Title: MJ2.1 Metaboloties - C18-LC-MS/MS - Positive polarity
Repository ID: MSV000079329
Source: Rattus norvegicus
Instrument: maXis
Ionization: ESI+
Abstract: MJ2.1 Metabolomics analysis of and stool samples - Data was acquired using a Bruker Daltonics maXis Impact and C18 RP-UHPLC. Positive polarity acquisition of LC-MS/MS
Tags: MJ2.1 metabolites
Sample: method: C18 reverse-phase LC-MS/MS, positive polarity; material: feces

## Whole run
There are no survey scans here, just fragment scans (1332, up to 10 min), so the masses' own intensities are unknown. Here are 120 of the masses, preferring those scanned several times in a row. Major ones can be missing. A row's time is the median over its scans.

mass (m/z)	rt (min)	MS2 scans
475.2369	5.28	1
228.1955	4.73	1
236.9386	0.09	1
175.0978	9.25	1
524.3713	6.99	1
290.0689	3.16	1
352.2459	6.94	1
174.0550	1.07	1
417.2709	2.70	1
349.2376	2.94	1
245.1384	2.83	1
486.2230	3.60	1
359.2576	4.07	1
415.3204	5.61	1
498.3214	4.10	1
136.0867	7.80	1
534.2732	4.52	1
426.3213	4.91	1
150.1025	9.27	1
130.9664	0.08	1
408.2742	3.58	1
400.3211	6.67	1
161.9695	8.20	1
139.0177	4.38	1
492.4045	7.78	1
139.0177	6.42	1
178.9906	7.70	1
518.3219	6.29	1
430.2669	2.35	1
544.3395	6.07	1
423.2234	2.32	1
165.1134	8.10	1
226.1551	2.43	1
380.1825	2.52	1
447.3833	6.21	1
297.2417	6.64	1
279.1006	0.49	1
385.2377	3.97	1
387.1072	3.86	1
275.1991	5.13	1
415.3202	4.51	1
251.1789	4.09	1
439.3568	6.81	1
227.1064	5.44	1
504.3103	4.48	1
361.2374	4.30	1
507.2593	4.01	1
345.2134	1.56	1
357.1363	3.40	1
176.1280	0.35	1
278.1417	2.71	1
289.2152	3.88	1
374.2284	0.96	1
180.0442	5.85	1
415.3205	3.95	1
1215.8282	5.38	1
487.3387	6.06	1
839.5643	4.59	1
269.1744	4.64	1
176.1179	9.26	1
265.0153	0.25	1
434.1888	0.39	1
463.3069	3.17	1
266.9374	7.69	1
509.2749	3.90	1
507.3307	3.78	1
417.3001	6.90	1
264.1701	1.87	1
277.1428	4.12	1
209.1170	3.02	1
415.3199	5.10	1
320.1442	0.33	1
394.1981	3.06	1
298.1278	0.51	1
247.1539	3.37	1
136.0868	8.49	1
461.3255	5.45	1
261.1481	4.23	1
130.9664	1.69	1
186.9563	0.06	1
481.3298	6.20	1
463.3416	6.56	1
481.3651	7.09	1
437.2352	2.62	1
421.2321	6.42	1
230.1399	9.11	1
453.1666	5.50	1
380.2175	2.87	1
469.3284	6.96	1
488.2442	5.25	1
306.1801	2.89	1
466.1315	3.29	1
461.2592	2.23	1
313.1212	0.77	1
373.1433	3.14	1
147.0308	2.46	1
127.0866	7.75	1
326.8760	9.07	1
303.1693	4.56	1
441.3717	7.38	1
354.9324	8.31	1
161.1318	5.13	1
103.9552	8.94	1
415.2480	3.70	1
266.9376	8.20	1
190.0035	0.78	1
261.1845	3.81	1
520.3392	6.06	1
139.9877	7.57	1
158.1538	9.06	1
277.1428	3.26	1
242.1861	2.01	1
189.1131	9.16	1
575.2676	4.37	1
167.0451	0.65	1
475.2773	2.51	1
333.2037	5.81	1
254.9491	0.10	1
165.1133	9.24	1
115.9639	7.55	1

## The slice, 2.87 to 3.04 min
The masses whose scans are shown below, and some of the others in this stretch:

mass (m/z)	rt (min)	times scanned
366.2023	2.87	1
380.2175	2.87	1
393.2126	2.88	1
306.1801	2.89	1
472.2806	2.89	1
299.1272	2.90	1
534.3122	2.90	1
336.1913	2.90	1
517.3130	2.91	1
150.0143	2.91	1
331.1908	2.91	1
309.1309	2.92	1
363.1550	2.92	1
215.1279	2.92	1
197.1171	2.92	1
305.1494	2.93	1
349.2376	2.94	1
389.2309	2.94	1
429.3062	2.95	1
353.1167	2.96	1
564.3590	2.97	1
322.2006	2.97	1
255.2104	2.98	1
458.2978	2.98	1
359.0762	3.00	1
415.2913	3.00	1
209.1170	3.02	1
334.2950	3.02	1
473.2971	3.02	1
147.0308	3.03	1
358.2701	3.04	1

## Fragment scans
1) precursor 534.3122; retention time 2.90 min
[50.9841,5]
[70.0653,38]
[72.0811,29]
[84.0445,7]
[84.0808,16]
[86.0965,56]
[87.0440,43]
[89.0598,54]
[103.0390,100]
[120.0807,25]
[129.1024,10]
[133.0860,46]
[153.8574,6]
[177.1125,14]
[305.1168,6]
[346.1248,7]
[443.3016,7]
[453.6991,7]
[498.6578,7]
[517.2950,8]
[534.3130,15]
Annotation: Best ion formula, uncertain: C22H48NO13+. (p = 0.54).
Peak assignments: 534.3130 = C22H48NO13+ precursor | 177.1125 = C8H17O4+ | 133.0860 = C6H13O3+ | 103.0390 = C4H7O3+ | 89.0598 = C4H9O2+ | 87.0440 = C4H7O2+

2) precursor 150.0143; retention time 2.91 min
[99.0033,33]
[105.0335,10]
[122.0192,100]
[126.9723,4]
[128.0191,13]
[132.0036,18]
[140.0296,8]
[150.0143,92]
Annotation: Mass differences fit H2O to 132.0036, CO to 122.0192.

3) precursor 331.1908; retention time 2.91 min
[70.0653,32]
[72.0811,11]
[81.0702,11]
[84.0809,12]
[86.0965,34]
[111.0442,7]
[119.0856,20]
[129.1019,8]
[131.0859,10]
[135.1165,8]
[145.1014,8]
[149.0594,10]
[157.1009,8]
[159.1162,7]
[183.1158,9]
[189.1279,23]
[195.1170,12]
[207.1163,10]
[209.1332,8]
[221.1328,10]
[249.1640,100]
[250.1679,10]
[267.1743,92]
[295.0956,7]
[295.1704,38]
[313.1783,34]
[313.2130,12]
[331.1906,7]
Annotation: Mass differences fit 2 H2O to 295.1704, CH2O2 + H2O to 267.1743. Small ions: 159.1162 C12H15+, 157.1009 C12H13+, 145.1014 C11H13+, 135.1165 C10H15+, 131.0859 C10H11+, 119.0856 C9H11+, 111.0442 C6H7O2+, 86.0965 C5H12N+, 84.0809 C5H10N+, 81.0702 C6H9+, 72.0811 C4H10N+, 70.0653 C4H8N+. Commonly read as 86.0965 (leucine or isoleucine immonium), 70.0653 (proline immonium), though other structures fit.

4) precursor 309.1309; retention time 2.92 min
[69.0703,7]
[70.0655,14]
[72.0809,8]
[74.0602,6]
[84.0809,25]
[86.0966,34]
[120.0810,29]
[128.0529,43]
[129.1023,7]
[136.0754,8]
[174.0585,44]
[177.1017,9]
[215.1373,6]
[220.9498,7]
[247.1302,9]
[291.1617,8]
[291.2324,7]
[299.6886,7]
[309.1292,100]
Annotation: Small ions: 129.1023 C6H13N2O+, 120.0810 C8H10N+, 86.0966 C5H12N+, 84.0809 C5H10N+, 74.0602 C3H8NO+, 72.0809 C4H10N+, 70.0655 C4H8N+, 69.0703 C5H9+. Commonly read as 120.0810 (phenylalanine immonium), 86.0966 (leucine or isoleucine immonium), 84.0809 (lysine or pipecolate immonium), though other structures fit. Candidate ion formulas, none certain: C12H25N2O3S2+, score 0.08.

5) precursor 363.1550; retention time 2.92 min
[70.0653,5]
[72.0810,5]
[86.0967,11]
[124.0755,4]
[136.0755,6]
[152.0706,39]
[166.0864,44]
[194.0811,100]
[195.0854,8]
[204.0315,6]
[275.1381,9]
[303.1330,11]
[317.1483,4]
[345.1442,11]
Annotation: Best ion formula, uncertain: C18H23N2O6+. (p = 0.50).
Peak assignments: 345.1442 = C18H21N2O5+ loss of H2O | 317.1483 = C17H21N2O4+ loss of CH2O2 | 303.1330 = C16H19N2O4+ loss of C2H4O2 | 275.1381 = C15H19N2O3+ loss of C3H4O3 | 194.0811 = C10H12NO3+ | 166.0864 = C9H12NO2+ | 152.0706 = C8H10NO2+ | 136.0755 = C8H10NO+ | 124.0755 = C7H10NO+ | 86.0967 = C5H12N+ | 72.0810 = C4H10N+ | 70.0653 = C4H8N+

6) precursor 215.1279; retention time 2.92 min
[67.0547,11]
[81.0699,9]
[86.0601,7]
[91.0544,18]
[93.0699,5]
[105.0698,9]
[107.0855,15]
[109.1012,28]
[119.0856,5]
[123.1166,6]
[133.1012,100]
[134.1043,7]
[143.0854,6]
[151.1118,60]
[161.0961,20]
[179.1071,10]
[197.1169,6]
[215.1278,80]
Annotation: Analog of Dodecanedioic acid (O=C(O)CCCCCCCCCCC(=O)O); mass difference -16.0313, -CH4. Likely C11H18O4, observed as [M+H]+. The formula is firmer than the structure.
Peak assignments: 215.1278 = C11H19O4+ precursor | 197.1169 = C11H17O3+ loss of H2O | 179.1071 = C11H15O2+ loss of 2 H2O | 161.0961 = C11H13O+ loss of 3 H2O | 151.1118 = C10H15O+ loss of CH2O2 + H2O | 143.0854 = C11H11+ | 133.1012 = C10H13+ | 123.1166 = C9H15+ loss of C2H4O4 | 119.0856 = C9H11+ | 109.1012 = C8H13+ | 107.0855 = C8H11+ | 105.0698 = C8H9+ | 93.0699 = C7H9+ | 91.0544 = C7H7+ | 81.0699 = C6H9+ | 67.0547 = C5H7+

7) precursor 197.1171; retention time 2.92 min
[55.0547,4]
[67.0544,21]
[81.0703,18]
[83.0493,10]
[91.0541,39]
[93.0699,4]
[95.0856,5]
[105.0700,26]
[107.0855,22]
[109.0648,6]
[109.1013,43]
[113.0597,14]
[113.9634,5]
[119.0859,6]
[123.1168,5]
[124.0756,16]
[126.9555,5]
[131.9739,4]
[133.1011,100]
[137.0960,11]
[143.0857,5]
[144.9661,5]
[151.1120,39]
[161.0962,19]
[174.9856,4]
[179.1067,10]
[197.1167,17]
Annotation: Elutes with scan 6, and together they fit one molecule, C11H18O4, as [M+H]+ there and [M+H-H2O]+ here. So this ion is probably C11H17O3+.
Peak assignments: 197.1167 = C11H17O3+ precursor | 179.1067 = C11H15O2+ loss of H2O | 161.0962 = C11H13O+ loss of 2 H2O | 151.1120 = C10H15O+ loss of CH2O2 | 137.0960 = C9H13O+ loss of C2H4O2 | 133.1011 = C10H13+ loss of CH2O2 + H2O | 123.1168 = C9H15+ loss of C2H2O3 | 113.0597 = C6H9O2+ loss of C5H8O | 109.1013 = C8H13+ loss of C3H4O3 | 109.0648 = C7H9O+ loss of C4H8O2 | 107.0855 = C8H11+ loss of C3H6O3 | 105.0700 = C8H9+ loss of C3H8O3 | 95.0856 = C7H11+ | 93.0699 = C7H9+ | 91.0541 = C7H7+ | 83.0493 = C5H7O+ | 81.0703 = C6H9+ | 67.0544 = C5H7+ | 55.0547 = C4H7+

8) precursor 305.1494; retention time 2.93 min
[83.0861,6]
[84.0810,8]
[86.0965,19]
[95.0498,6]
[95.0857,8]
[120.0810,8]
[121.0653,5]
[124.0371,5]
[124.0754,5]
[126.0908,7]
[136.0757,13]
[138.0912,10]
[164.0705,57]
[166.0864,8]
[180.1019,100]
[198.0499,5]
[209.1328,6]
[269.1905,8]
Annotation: Best ion formula, uncertain: C16H21N2O4+. (p = 0.73).
Peak assignments: 180.1019 = C10H14NO2+ | 166.0864 = C9H12NO2+ | 164.0705 = C9H10NO2+ | 138.0912 = C8H12NO+ | 136.0757 = C8H10NO+ | 126.0908 = C7H12NO+ | 124.0754 = C7H10NO+ | 121.0653 = C8H9O+ | 120.0810 = C8H10N+ | 95.0857 = C7H11+ | 95.0498 = C6H7O+ | 86.0965 = C5H12N+ | 84.0810 = C5H10N+ | 83.0861 = C6H11+

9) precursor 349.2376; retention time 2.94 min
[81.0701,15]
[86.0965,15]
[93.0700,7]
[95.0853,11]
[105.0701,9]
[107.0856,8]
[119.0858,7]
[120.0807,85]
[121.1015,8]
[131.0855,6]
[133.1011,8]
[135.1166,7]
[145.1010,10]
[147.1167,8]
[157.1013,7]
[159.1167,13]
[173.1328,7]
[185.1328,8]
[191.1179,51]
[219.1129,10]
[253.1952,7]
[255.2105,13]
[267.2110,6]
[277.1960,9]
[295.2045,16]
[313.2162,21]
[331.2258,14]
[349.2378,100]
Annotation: Mass differences fit 2 H2O to 313.2162. Small ions: 173.1328 C13H17+, 159.1167 C12H15+, 157.1013 C12H13+, 147.1167 C11H15+, 145.1010 C11H13+, 135.1166 C10H15+, 133.1011 C10H13+, 131.0855 C10H11+, 121.1015 C9H13+, 120.0807 C8H10N+, 119.0858 C9H11+, 107.0856 C8H11+, 105.0701 C8H9+, 95.0853 C7H11+, 93.0700 C7H9+, 86.0965 C5H12N+, 81.0701 C6H9+. Commonly read as 120.0807 (phenylalanine immonium), 86.0965 (leucine or isoleucine immonium), though other structures fit.

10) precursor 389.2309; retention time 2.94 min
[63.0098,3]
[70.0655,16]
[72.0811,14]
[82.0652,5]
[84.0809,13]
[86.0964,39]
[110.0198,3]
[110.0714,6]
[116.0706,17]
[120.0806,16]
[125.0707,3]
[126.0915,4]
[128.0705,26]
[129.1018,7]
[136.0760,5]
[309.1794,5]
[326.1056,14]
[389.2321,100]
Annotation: Small ions: 136.0760 C8H10NO+, 126.0915 C7H12NO+, 120.0806 C8H10N+, 116.0706 C5H10NO2+, 86.0964 C5H12N+, 84.0809 C5H10N+, 82.0652 C5H8N+, 72.0811 C4H10N+, 70.0655 C4H8N+. Commonly read as 120.0806 (phenylalanine immonium), 86.0964 (leucine or isoleucine immonium), 84.0809 (lysine or pipecolate immonium), though other structures fit.

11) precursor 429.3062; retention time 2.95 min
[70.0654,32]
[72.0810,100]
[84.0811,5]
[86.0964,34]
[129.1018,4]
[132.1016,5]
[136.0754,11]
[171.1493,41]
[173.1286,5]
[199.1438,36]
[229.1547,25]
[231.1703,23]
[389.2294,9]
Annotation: Likely formula C21H40N4O5 ([M+H]+, ion C21H41N4O5+). A better scan would help confirm this. (p = 0.86).
Peak assignments: 231.1703 = C11H23N2O3+ | 229.1547 = C11H21N2O3+ | 199.1438 = C10H19N2O2+ | 173.1286 = C8H17N2O2+ | 171.1493 = C9H19N2O+ | 136.0754 = C8H10NO+ | 132.1016 = C6H14NO2+ | 129.1018 = C6H13N2O+ | 86.0964 = C5H12N+ | 84.0811 = C5H10N+ | 72.0810 = C4H10N+ | 70.0654 = C4H8N+

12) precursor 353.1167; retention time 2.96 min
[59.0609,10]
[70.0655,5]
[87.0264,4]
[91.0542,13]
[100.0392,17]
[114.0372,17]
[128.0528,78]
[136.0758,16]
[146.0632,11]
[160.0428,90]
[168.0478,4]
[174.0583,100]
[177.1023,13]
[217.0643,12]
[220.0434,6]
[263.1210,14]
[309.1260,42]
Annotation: [M+H]+ of C16H20N2O5S; best candidate, uncertain: Benzylpenicilloic acid, CC1(C)SC(C(NC(=O)Cc2ccccc2)C(=O)O)NC1C(=O)O. (p = 0.70).
Peak assignments: 309.1260 = C15H21N2O3S+ loss of CO2 | 263.1210 = C14H19N2OS+ loss of C2H2O4 | 220.0434 = C11H10NO2S+ | 217.0643 = C8H13N2O3S+ | 177.1023 = C10H13N2O+ | 174.0583 = C7H12NO2S+ | 168.0478 = C8H10NOS+ | 160.0428 = C6H10NO2S+ | 146.0632 = C6H12NOS+ | 136.0758 = C8H10NO+ | 128.0528 = C6H10NS+ | 114.0372 = C5H8NS+ | 100.0392 = C4H6NO2+ | 91.0542 = C7H7+ | 87.0264 = C4H7S+ | 70.0655 = C4H8N+ | 59.0609 = C2H7N2+
Ranked candidates for C16H20N2O5S [M+H]+: 0.70 Benzylpenicilloic acid, CC1(C)SC(C(NC(=O)Cc2ccccc2)C(=O)O)NC1C(=O)O | 0.07 CC1(C)C(C(=O)O)N2C(=O)C(NC(=O)Cc3ccccc3)C2[SH]1O | 0.23 not listed

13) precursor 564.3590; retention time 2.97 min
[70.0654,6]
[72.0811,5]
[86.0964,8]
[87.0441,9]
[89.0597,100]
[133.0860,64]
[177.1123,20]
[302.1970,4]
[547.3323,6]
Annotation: The ion is C24H54NO13+. (p = 1.00).
Peak assignments: 547.3323 = C24H51O13+ loss of NH3 | 302.1970 = C15H28NO5+ | 177.1123 = C8H17O4+ | 133.0860 = C6H13O3+ | 89.0597 = C4H9O2+ | 87.0441 = C4H7O2+

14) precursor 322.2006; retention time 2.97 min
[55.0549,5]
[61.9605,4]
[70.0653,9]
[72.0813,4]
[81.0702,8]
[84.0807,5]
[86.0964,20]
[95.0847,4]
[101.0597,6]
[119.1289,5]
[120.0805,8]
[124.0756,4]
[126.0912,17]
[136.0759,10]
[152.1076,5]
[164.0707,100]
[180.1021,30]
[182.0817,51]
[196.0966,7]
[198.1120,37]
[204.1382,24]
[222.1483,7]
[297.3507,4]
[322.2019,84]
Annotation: Likely formula C18H27NO4 ([M+H]+, ion C18H28NO4+). (p = 0.72).
Peak assignments: 322.2019 = C18H28NO4+ precursor | 222.1483 = C13H20NO2+ | 204.1382 = C13H18NO+ | 198.1120 = C10H16NO3+ | 196.0966 = C10H14NO3+ | 182.0817 = C9H12NO3+ | 180.1021 = C10H14NO2+ | 164.0707 = C9H10NO2+ | 152.1076 = C9H14NO+ | 136.0759 = C8H10NO+ | 126.0912 = C7H12NO+ | 124.0756 = C7H10NO+ | 120.0805 = C8H10N+ | 101.0597 = C5H9O2+ | 95.0847 = C7H11+ | 86.0964 = C5H12N+ | 84.0807 = C5H10N+ | 81.0702 = C6H9+ | 72.0813 = C4H10N+ | 70.0653 = C4H8N+ | 55.0549 = C4H7+

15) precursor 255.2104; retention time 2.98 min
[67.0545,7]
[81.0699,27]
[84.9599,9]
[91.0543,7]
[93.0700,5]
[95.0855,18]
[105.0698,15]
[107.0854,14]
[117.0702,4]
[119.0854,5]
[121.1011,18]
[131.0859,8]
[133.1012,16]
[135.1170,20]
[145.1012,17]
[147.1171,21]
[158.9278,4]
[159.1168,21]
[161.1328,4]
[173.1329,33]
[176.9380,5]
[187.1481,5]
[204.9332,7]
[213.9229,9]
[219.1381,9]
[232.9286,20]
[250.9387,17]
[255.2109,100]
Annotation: The ion is C19H27+. (p = 1.00).
Peak assignments: 255.2109 = C19H27+ precursor | 187.1481 = C14H19+ loss of C5H8 | 173.1329 = C13H17+ loss of C6H10 | 161.1328 = C12H17+ loss of C7H10 | 159.1168 = C12H15+ loss of C7H12 | 147.1171 = C11H15+ | 145.1012 = C11H13+ | 135.1170 = C10H15+ | 133.1012 = C10H13+ | 131.0859 = C10H11+ | 121.1011 = C9H13+ | 119.0854 = C9H11+ | 117.0702 = C9H9+ | 107.0854 = C8H11+ | 105.0698 = C8H9+ | 95.0855 = C7H11+ | 93.0700 = C7H9+ | 91.0543 = C7H7+ | 81.0699 = C6H9+ | 67.0545 = C5H7+

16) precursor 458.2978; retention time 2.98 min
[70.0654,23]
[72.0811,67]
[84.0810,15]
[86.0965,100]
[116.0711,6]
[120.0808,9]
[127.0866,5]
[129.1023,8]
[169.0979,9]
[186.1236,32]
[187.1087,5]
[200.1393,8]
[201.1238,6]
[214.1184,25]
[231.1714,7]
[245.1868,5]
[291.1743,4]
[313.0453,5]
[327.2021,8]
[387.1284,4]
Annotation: Likely formula C21H39N5O6 ([M+H]+, ion C21H40N5O6+). (p = 0.95).
Peak assignments: 327.2021 = C15H27N4O4+ | 245.1868 = C12H25N2O3+ | 231.1714 = C11H23N2O3+ | 214.1184 = C9H16N3O3+ | 201.1238 = C9H17N2O3+ | 200.1393 = C9H18N3O2+ | 187.1087 = C8H15N2O3+ | 186.1236 = C8H16N3O2+ | 169.0979 = C8H13N2O2+ | 129.1023 = C6H13N2O+ | 127.0866 = C6H11N2O+ | 120.0808 = C8H10N+ | 116.0711 = C5H10NO2+ | 86.0965 = C5H12N+ | 84.0810 = C5H10N+ | 72.0811 = C4H10N+ | 70.0654 = C4H8N+

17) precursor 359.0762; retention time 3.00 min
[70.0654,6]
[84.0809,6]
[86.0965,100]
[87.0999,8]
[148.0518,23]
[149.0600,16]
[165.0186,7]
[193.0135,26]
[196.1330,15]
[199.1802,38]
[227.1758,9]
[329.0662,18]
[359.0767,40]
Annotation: Mass differences fit CH2O to 329.0662. Small ions: 86.0965 C5H12N+, 84.0809 C5H10N+, 70.0654 C4H8N+. Commonly read as 86.0965 (leucine or isoleucine immonium), though other structures fit.

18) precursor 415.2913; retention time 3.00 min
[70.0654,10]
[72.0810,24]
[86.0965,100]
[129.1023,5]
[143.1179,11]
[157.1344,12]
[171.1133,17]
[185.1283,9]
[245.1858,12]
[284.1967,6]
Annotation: Tentatively CC(C)CC(NC(=O)C(CC(C)C)NC(=O)C(NC(=O)C(C)N)C(C)C)C(=O)O or a related isomer (C20H38N4O5, [M+H]+). (p = 0.51).
Peak assignments: 284.1967 = C14H26N3O3+ | 245.1858 = C12H25N2O3+ | 185.1283 = C9H17N2O2+ | 171.1133 = C8H15N2O2+ | 157.1344 = C8H17N2O+ | 143.1179 = C7H15N2O+ | 129.1023 = C6H13N2O+ | 86.0965 = C5H12N+ | 72.0810 = C4H10N+ | 70.0654 = C4H8N+

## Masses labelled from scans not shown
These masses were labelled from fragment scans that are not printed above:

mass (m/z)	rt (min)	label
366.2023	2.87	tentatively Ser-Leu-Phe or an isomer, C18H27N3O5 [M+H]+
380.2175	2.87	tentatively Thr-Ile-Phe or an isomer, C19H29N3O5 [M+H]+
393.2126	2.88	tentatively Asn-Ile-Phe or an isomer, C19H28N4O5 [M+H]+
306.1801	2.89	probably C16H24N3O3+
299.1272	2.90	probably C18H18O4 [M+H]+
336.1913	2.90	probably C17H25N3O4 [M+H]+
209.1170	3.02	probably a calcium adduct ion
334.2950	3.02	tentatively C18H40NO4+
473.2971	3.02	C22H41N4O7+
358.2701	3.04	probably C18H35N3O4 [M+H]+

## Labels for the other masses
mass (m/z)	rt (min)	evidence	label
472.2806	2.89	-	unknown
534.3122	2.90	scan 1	tentatively C22H48NO13+
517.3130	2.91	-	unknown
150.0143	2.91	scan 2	unknown
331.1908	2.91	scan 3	unknown
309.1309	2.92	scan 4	unknown
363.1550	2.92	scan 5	tentatively C18H23N2O6+
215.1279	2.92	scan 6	probably C11H18O4 [M+H]+
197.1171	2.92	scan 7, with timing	probably [M+H-H2O]+ of the molecule that gives 215.1279 (C11H18O4)
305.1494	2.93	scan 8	tentatively C16H21N2O4+
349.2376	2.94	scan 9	unknown
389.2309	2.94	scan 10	unknown
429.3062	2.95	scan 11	probably C21H40N4O5 [M+H]+
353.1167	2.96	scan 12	tentatively Benzylpenicilloic acid, C16H20N2O5S [M+H]+
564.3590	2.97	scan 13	C24H54NO13+
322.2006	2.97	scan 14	probably C18H27NO4 [M+H]+
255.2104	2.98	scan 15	C19H27+
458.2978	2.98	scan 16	probably C21H39N5O6 [M+H]+
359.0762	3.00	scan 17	unknown
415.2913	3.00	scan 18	tentatively CC(C)CC(NC(=O)C(CC(C)C)NC(=O)C(NC(=O)C(C)N)C(C)C)C(=O)O or an isomer, C20H38N4O5 [M+H]+
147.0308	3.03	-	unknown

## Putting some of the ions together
- At 2.92 min, 2 masses probably come from one molecule, C11H18O4: 215.1279 [M+H]+ and 197.1171 [M+H-H2O]+.